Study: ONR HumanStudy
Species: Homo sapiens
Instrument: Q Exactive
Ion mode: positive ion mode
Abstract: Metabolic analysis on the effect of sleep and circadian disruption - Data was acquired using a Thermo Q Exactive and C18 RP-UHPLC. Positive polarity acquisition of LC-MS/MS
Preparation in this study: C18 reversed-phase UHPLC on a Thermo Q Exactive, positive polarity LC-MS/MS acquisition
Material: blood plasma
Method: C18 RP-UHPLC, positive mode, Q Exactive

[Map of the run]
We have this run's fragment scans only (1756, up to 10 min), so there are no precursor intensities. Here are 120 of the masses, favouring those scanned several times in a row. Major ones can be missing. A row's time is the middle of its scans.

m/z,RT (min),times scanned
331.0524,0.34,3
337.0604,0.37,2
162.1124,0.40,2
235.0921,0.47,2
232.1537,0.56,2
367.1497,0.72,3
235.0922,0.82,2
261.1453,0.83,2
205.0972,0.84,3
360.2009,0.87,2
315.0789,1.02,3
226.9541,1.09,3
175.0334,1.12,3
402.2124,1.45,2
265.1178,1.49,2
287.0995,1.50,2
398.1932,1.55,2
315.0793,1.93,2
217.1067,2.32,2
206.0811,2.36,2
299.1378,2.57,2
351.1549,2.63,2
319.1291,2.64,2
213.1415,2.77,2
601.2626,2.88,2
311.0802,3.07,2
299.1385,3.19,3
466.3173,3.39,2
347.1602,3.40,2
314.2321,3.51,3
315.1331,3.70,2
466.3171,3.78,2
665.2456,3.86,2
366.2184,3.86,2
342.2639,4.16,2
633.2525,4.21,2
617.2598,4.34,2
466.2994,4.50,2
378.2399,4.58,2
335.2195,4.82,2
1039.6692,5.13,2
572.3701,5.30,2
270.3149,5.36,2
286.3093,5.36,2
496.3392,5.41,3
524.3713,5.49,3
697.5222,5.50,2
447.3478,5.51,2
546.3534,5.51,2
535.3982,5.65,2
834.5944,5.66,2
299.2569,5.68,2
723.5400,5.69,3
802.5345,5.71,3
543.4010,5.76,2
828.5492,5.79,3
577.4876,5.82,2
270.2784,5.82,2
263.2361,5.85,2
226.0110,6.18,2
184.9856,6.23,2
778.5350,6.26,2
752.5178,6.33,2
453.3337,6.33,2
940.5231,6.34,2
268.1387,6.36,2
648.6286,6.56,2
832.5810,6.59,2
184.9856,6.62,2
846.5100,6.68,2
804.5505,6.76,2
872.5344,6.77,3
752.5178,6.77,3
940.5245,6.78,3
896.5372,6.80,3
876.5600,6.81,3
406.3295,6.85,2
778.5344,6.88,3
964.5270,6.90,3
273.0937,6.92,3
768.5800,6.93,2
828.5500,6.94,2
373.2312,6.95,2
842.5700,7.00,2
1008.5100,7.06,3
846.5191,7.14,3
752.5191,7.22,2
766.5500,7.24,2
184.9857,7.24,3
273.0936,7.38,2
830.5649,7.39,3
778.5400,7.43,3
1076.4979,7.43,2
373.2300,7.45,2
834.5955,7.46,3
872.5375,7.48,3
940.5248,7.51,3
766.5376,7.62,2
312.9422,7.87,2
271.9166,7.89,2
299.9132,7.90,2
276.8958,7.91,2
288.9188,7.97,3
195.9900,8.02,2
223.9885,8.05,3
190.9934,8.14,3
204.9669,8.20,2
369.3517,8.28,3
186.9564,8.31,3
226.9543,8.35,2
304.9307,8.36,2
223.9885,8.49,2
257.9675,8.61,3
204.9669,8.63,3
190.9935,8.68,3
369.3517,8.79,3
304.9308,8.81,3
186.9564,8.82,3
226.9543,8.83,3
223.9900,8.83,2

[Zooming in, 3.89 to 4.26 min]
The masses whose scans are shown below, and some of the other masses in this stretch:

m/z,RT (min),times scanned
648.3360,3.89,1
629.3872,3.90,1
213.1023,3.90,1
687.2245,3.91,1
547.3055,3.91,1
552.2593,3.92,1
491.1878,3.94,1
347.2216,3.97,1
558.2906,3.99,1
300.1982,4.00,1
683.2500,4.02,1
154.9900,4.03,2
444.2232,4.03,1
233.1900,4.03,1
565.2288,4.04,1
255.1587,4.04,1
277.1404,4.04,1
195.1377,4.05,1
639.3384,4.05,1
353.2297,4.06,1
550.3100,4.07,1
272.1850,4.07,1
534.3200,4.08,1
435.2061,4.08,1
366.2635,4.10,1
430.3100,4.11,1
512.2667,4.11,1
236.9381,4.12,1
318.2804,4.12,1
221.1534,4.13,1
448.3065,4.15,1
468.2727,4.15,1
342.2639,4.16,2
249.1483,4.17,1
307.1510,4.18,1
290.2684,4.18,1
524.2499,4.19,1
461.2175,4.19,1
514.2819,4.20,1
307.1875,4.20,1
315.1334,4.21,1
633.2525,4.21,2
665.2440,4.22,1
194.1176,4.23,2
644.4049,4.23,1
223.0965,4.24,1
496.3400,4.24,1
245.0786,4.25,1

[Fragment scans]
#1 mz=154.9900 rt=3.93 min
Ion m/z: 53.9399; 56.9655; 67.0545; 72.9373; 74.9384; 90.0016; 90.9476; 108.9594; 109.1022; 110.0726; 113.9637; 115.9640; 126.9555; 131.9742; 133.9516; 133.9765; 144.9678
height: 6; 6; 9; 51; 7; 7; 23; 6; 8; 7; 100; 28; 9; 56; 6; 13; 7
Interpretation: Reads as inorganic or metal-containing ion.

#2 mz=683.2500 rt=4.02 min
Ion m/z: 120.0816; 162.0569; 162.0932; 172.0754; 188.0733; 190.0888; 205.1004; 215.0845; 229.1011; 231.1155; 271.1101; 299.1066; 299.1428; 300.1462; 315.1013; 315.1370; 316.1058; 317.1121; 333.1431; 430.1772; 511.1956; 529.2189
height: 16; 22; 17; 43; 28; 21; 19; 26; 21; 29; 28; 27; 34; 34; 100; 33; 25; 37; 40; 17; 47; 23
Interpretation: By mass alone: 120.0816 C8H10N+. Often a marker: 120.0816 (phenylalanine immonium); isomers are possible. No confident formula. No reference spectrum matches.

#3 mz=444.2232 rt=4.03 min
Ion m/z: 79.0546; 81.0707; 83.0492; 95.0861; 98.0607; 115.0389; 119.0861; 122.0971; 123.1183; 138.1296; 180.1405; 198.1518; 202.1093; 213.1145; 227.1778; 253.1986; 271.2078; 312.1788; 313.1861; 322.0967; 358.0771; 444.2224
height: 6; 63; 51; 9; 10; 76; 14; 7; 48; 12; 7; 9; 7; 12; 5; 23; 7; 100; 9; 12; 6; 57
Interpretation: By mass alone: 122.0971 C8H12N+, 119.0861 C9H11+, 115.0389 C5H7O3+, 98.0607 C5H8NO+, 95.0861 C7H11+, 81.0707 C6H9+, 79.0546 C6H7+. No confident formula. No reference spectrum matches.

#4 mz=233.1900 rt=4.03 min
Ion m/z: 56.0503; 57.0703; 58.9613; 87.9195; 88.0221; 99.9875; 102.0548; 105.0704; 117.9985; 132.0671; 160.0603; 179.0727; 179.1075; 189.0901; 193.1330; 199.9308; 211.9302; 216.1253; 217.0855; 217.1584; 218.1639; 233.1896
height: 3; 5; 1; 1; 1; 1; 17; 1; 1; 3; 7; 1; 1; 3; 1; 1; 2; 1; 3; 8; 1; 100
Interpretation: Tentative composition C16H25O+. The call may need more than this one scan.

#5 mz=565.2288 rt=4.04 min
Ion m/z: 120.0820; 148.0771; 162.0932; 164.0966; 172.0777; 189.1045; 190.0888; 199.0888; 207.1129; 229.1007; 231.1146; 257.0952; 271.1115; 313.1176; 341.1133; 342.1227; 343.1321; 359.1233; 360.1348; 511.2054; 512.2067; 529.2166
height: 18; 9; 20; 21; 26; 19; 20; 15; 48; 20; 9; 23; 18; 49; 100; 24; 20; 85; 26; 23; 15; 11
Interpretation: No confident formula. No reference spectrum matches.

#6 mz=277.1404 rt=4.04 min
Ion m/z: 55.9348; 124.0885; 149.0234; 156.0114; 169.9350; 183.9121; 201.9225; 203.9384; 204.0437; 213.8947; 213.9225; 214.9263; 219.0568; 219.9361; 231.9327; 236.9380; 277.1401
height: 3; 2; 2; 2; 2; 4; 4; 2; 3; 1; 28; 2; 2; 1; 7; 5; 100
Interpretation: Tentative composition C14H22NaO4+. This ion alone may not settle the call.

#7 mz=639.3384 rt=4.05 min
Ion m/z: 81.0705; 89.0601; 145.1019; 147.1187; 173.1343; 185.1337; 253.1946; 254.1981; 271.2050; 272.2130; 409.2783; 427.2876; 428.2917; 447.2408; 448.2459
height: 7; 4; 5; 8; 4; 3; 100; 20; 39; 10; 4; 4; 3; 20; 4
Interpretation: By mass alone: 145.1019 C11H13+, 81.0705 C6H9+. No confident formula. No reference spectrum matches.

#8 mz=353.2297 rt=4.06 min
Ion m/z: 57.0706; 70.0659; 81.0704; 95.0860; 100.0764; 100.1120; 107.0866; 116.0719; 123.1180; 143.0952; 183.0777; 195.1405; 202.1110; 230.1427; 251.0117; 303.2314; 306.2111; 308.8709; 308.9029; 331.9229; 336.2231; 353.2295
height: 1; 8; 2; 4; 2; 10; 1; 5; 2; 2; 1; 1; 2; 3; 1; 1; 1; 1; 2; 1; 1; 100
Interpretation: By mass alone: 100.1120 C6H14N+, 100.0764 C5H10NO+, 95.0860 C7H11+, 81.0704 C6H9+, 70.0659 C4H8N+, 57.0706 C4H9+. Often a marker: 70.0659 (proline immonium); isomers are possible. No confident formula. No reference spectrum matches.

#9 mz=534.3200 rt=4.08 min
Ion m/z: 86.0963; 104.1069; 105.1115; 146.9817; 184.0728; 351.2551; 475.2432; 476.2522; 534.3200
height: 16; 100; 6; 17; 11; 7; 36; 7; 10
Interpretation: Tentatively the lipid LPC 16:0;O (C24H50NO8P, [M+Na]+).
Annotated peaks:
- 86.0963 C5H12N+
- 104.1069 C5H14NO+
- 146.9817 C2H5NaO4P+
- 351.2551 C21H35O4+
- 475.2432 C21H41NaO8P+
- 534.3200 C24H50NNaO8P+ precursor

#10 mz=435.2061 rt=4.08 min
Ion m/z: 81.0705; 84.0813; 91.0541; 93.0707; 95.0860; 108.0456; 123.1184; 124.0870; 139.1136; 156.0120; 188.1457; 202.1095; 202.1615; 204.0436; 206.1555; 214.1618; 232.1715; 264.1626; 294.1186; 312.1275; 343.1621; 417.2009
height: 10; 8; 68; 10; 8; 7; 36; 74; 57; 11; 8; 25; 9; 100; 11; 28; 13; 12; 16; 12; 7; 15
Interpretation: By mass alone: 95.0860 C7H11+, 93.0707 C7H9+, 91.0541 C7H7+, 84.0813 C5H10N+, 81.0705 C6H9+. Often a marker: 91.0541 (benzyl or tropylium); isomers are possible. No confident formula. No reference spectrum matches.

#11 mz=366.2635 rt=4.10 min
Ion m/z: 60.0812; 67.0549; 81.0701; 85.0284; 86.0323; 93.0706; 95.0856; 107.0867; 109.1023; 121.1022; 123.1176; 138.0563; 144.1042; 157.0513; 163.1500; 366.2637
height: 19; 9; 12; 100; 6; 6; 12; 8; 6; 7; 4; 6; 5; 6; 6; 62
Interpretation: Tentatively the lipid CAR 14:3 (C21H35NO4, [M+H]+).
Annotated peaks:
- 60.0812 C3H10N+
- 67.0549 C5H7+
- 81.0701 C6H9+
- 85.0284 C4H5O2+
- 93.0706 C7H9+
- 95.0856 C7H11+
- 121.1022 C9H13+
- 123.1176 C9H15+
- 366.2637 C21H36NO4+ precursor

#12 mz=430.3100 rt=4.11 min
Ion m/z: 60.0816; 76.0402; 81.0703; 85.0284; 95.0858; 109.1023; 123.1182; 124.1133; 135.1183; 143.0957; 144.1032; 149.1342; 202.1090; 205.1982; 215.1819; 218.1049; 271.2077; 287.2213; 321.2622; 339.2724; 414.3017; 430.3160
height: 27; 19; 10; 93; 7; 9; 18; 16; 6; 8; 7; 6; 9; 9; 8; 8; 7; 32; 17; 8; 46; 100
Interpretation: By mass alone: 95.0858 C7H11+, 85.0284 C4H5O2+, 81.0703 C6H9+, 76.0402 C2H6NO2+, 60.0816 C3H10N+. Often a marker: 85.0284 (the acylcarnitine marker); isomers are possible. No confident formula. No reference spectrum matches.

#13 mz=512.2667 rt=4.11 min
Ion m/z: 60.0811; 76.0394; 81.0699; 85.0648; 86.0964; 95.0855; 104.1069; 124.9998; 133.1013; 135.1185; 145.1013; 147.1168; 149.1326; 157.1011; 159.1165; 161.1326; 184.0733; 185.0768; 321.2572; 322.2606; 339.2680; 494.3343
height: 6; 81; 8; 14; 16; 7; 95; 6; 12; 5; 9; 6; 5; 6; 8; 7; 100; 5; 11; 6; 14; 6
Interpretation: Tentative formulas, best first: C26H42NO7S+ 0.53. Assuming C26H42NO7S+: peaks explained: 339.2680 C24H35O+, 322.2606 C16H36NO5+, 321.2572 C24H33+, 161.1326 C12H17+, 159.1165 C12H15+, 157.1011 C12H13+, 149.1326 C11H17+, 147.1168 C11H15+, 145.1013 C11H13+, 133.1013 C10H13+, 104.1069 C5H14NO+, 95.0855 C7H11+, 86.0964 C5H12N+, 85.0648 C5H9O+, 81.0699 C6H9+, 76.0394 C2H6NO2+, 60.0811 C3H10N+. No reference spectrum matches.

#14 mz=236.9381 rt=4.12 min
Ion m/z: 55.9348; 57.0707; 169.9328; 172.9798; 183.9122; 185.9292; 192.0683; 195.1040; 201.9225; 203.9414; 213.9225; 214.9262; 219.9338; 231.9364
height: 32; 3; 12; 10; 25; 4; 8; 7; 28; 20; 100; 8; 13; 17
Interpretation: Reads as inorganic or metal-containing ion.

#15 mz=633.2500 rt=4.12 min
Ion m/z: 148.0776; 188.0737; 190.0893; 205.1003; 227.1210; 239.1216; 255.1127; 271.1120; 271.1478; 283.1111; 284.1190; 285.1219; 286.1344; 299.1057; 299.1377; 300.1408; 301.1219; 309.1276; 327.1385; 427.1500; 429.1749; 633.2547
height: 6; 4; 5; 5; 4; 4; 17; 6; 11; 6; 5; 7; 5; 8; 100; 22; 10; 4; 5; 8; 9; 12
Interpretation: Tentative composition C33H37N4O9+.
Annotated peaks:
- 205.1003 C16H13+
- 255.1127 C15H15N2O2+
- 271.1478 C21H19+
- 283.1111 C21H15O+
- 284.1190 C19H14N3+
- 285.1219 C16H17N2O3+
- 286.1344 C19H16N3+
- 299.1057 C21H15O2+
- 299.1377 C17H19N2O3+
- 301.1219 C21H17O2+
- 427.1500 C22H23N2O7+
- 429.1749 C21H25N4O6+
- 633.2547 C33H37N4O9+ precursor

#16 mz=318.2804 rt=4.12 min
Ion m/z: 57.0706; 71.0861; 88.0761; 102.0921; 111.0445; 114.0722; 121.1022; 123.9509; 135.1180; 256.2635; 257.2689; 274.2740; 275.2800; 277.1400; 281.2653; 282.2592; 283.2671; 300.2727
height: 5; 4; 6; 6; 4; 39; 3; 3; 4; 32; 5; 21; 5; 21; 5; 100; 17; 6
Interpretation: Mass differences fit 2 H2O to 282.2592. By mass alone: 102.0921 C5H12NO+, 88.0761 C4H10NO+. No confident formula. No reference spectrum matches.

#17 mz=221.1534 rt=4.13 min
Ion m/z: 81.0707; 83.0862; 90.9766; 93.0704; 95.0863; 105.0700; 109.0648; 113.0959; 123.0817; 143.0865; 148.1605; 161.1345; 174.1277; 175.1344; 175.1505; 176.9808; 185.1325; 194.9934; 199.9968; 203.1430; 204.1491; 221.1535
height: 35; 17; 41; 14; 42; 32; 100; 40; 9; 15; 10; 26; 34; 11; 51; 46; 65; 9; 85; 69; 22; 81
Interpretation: Ion formula C14H21O2+; adduct and structure open.
Annotated peaks:
- 81.0707 C6H9+
- 83.0862 C6H11+
- 93.0704 C7H9+
- 95.0863 C7H11+
- 105.0700 C8H9+
- 109.0648 C7H9O+
- 113.0959 C7H13O+
- 143.0865 C11H11+
- 185.1325 C14H17+
- 203.1430 C14H19O+
- 221.1535 C14H21O2+ precursor

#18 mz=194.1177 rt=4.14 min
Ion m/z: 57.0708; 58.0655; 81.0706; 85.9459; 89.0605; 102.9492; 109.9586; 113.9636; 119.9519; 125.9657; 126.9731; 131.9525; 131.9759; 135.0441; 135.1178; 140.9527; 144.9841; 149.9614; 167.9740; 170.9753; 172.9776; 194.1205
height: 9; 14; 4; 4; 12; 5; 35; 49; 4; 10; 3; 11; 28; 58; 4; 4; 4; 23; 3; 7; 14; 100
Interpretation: Mass differences fit C3H9N to 135.0441. By mass alone: 135.1178 C10H15+, 89.0605 C4H9O2+, 81.0706 C6H9+, 58.0655 C3H8N+, 57.0708 C4H9+. Often a marker: 89.0605 (polyethylene glycol unit); isomers are possible. No confident formula. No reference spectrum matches.

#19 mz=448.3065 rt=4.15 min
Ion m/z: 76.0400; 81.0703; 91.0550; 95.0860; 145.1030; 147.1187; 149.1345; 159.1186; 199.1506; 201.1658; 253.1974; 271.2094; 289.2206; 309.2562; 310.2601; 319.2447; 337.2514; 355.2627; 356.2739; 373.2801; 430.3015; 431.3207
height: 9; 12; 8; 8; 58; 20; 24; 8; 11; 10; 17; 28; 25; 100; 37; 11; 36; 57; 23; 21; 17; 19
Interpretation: Ion formula C26H42NO5+; adduct and structure open. A better scan would help confirm this.

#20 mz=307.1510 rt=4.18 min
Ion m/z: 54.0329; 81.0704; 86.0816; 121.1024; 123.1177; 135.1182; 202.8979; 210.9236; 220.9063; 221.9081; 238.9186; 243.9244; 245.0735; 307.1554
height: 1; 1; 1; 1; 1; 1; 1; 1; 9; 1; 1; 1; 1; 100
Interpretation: By mass alone: 123.1177 C9H15+, 81.0704 C6H9+, 54.0329 C3H4N+. No confident formula. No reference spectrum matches.

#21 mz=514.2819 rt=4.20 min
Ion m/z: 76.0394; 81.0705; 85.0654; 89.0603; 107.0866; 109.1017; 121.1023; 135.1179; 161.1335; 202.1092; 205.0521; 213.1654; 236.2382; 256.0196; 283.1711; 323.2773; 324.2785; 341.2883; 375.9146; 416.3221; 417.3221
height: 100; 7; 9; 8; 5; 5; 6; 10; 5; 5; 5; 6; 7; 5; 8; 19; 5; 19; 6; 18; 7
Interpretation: Likely Sulfoglycolithocholic acid, CC(CCC(=O)NCC(=O)O)C1CCC2C3CCC4CC(OS(=O)(=O)O)CCC4(C)C3CCC12C (C26H43NO7S, [M+H]+). Likely class: Steroids and steroid derivatives.
Annotated peaks:
- 76.0394 C2H6NO2+
- 81.0705 C6H9+
- 85.0654 C5H9O+
- 109.1017 C8H13+
- 161.1335 C12H17+
- 205.0521 C8H13O4S+
- 236.2382 C16H30N+
- 283.1711 C16H27O2S+
- 323.2773 C21H39S+
- 341.2883 C21H41OS+
Candidates for C26H43NO7S [M+H]+, with the chance of each:
- Sulfoglycolithocholic acid, CC(CCC(=O)NCC(=O)O)C1CCC2C3CCC4CC(OS(=O)(=O)O)CCC4(C)C3CCC12C, p=0.90
- something else, p=0.10

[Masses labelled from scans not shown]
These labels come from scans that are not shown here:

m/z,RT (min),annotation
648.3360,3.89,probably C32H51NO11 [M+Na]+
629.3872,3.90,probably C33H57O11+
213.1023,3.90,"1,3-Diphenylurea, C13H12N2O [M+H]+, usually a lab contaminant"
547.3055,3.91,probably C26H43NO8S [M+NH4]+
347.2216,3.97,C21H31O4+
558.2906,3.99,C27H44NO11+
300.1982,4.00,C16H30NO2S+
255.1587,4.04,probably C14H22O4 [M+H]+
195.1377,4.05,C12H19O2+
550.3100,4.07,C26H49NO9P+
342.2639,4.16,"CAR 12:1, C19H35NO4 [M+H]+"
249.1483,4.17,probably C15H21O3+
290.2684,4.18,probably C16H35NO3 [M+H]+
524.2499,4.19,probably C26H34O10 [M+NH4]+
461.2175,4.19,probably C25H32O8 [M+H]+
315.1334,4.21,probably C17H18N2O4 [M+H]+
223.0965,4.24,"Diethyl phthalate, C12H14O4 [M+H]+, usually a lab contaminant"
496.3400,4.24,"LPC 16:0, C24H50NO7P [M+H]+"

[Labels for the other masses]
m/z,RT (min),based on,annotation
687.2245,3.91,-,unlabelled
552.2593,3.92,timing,probably [M+Na]+ of the molecule that gives 547.3055 (C26H43NO8S)
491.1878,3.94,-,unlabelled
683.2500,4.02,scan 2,unlabelled
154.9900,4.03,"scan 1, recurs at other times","probably an inorganic or metal-containing ion (perhaps background, or a peak's tail)"
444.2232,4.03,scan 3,unlabelled
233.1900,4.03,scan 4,tentatively C16H25O+
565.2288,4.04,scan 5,unlabelled
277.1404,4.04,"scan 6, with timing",probably [M+Na]+ of the molecule that gives 255.1587 (C14H22O4)
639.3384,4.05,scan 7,unlabelled
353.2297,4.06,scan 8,unlabelled
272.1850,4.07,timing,probably [M+NH4]+ of the molecule that gives 255.1587 (C14H22O4)
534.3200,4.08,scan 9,"tentatively LPC 16:0;O, C24H50NO8P [M+Na]+"
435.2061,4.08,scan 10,unlabelled
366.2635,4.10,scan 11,"tentatively CAR 14:3, C21H35NO4 [M+H]+"
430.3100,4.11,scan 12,unlabelled
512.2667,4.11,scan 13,unlabelled
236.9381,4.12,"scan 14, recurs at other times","probably an inorganic or metal-containing ion (perhaps background, or a peak's tail)"
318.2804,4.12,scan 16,unlabelled
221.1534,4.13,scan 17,C14H21O2+
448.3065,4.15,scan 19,probably C26H42NO5+
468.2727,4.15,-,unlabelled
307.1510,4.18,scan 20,unlabelled
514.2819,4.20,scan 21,"likely Sulfoglycolithocholic acid, C26H43NO7S [M+H]+"
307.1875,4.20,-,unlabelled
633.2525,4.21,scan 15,tentatively C33H37N4O9+
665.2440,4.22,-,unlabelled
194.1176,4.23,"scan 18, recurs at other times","unlabelled (perhaps background, or a peak's tail)"
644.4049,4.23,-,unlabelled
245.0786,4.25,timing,"probably [M+Na]+ of the molecule that gives 223.0965 (Diethyl phthalate), usually a lab contaminant"

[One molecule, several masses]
- At 3.91 min, 2 masses probably come from one molecule, C26H43NO8S: 547.3055 [M+NH4]+ and 552.2593 [M+Na]+.
- At 4.04 min, 3 masses probably come from one molecule, C14H22O4: 255.1587 [M+H]+, 277.1404 [M+Na]+ and 272.1850 [M+NH4]+.
- At 4.24 min, 2 masses probably come from one molecule, Diethyl phthalate (C12H14O4), usually a lab contaminant: 223.0965 [M+H]+ and 245.0786 [M+Na]+.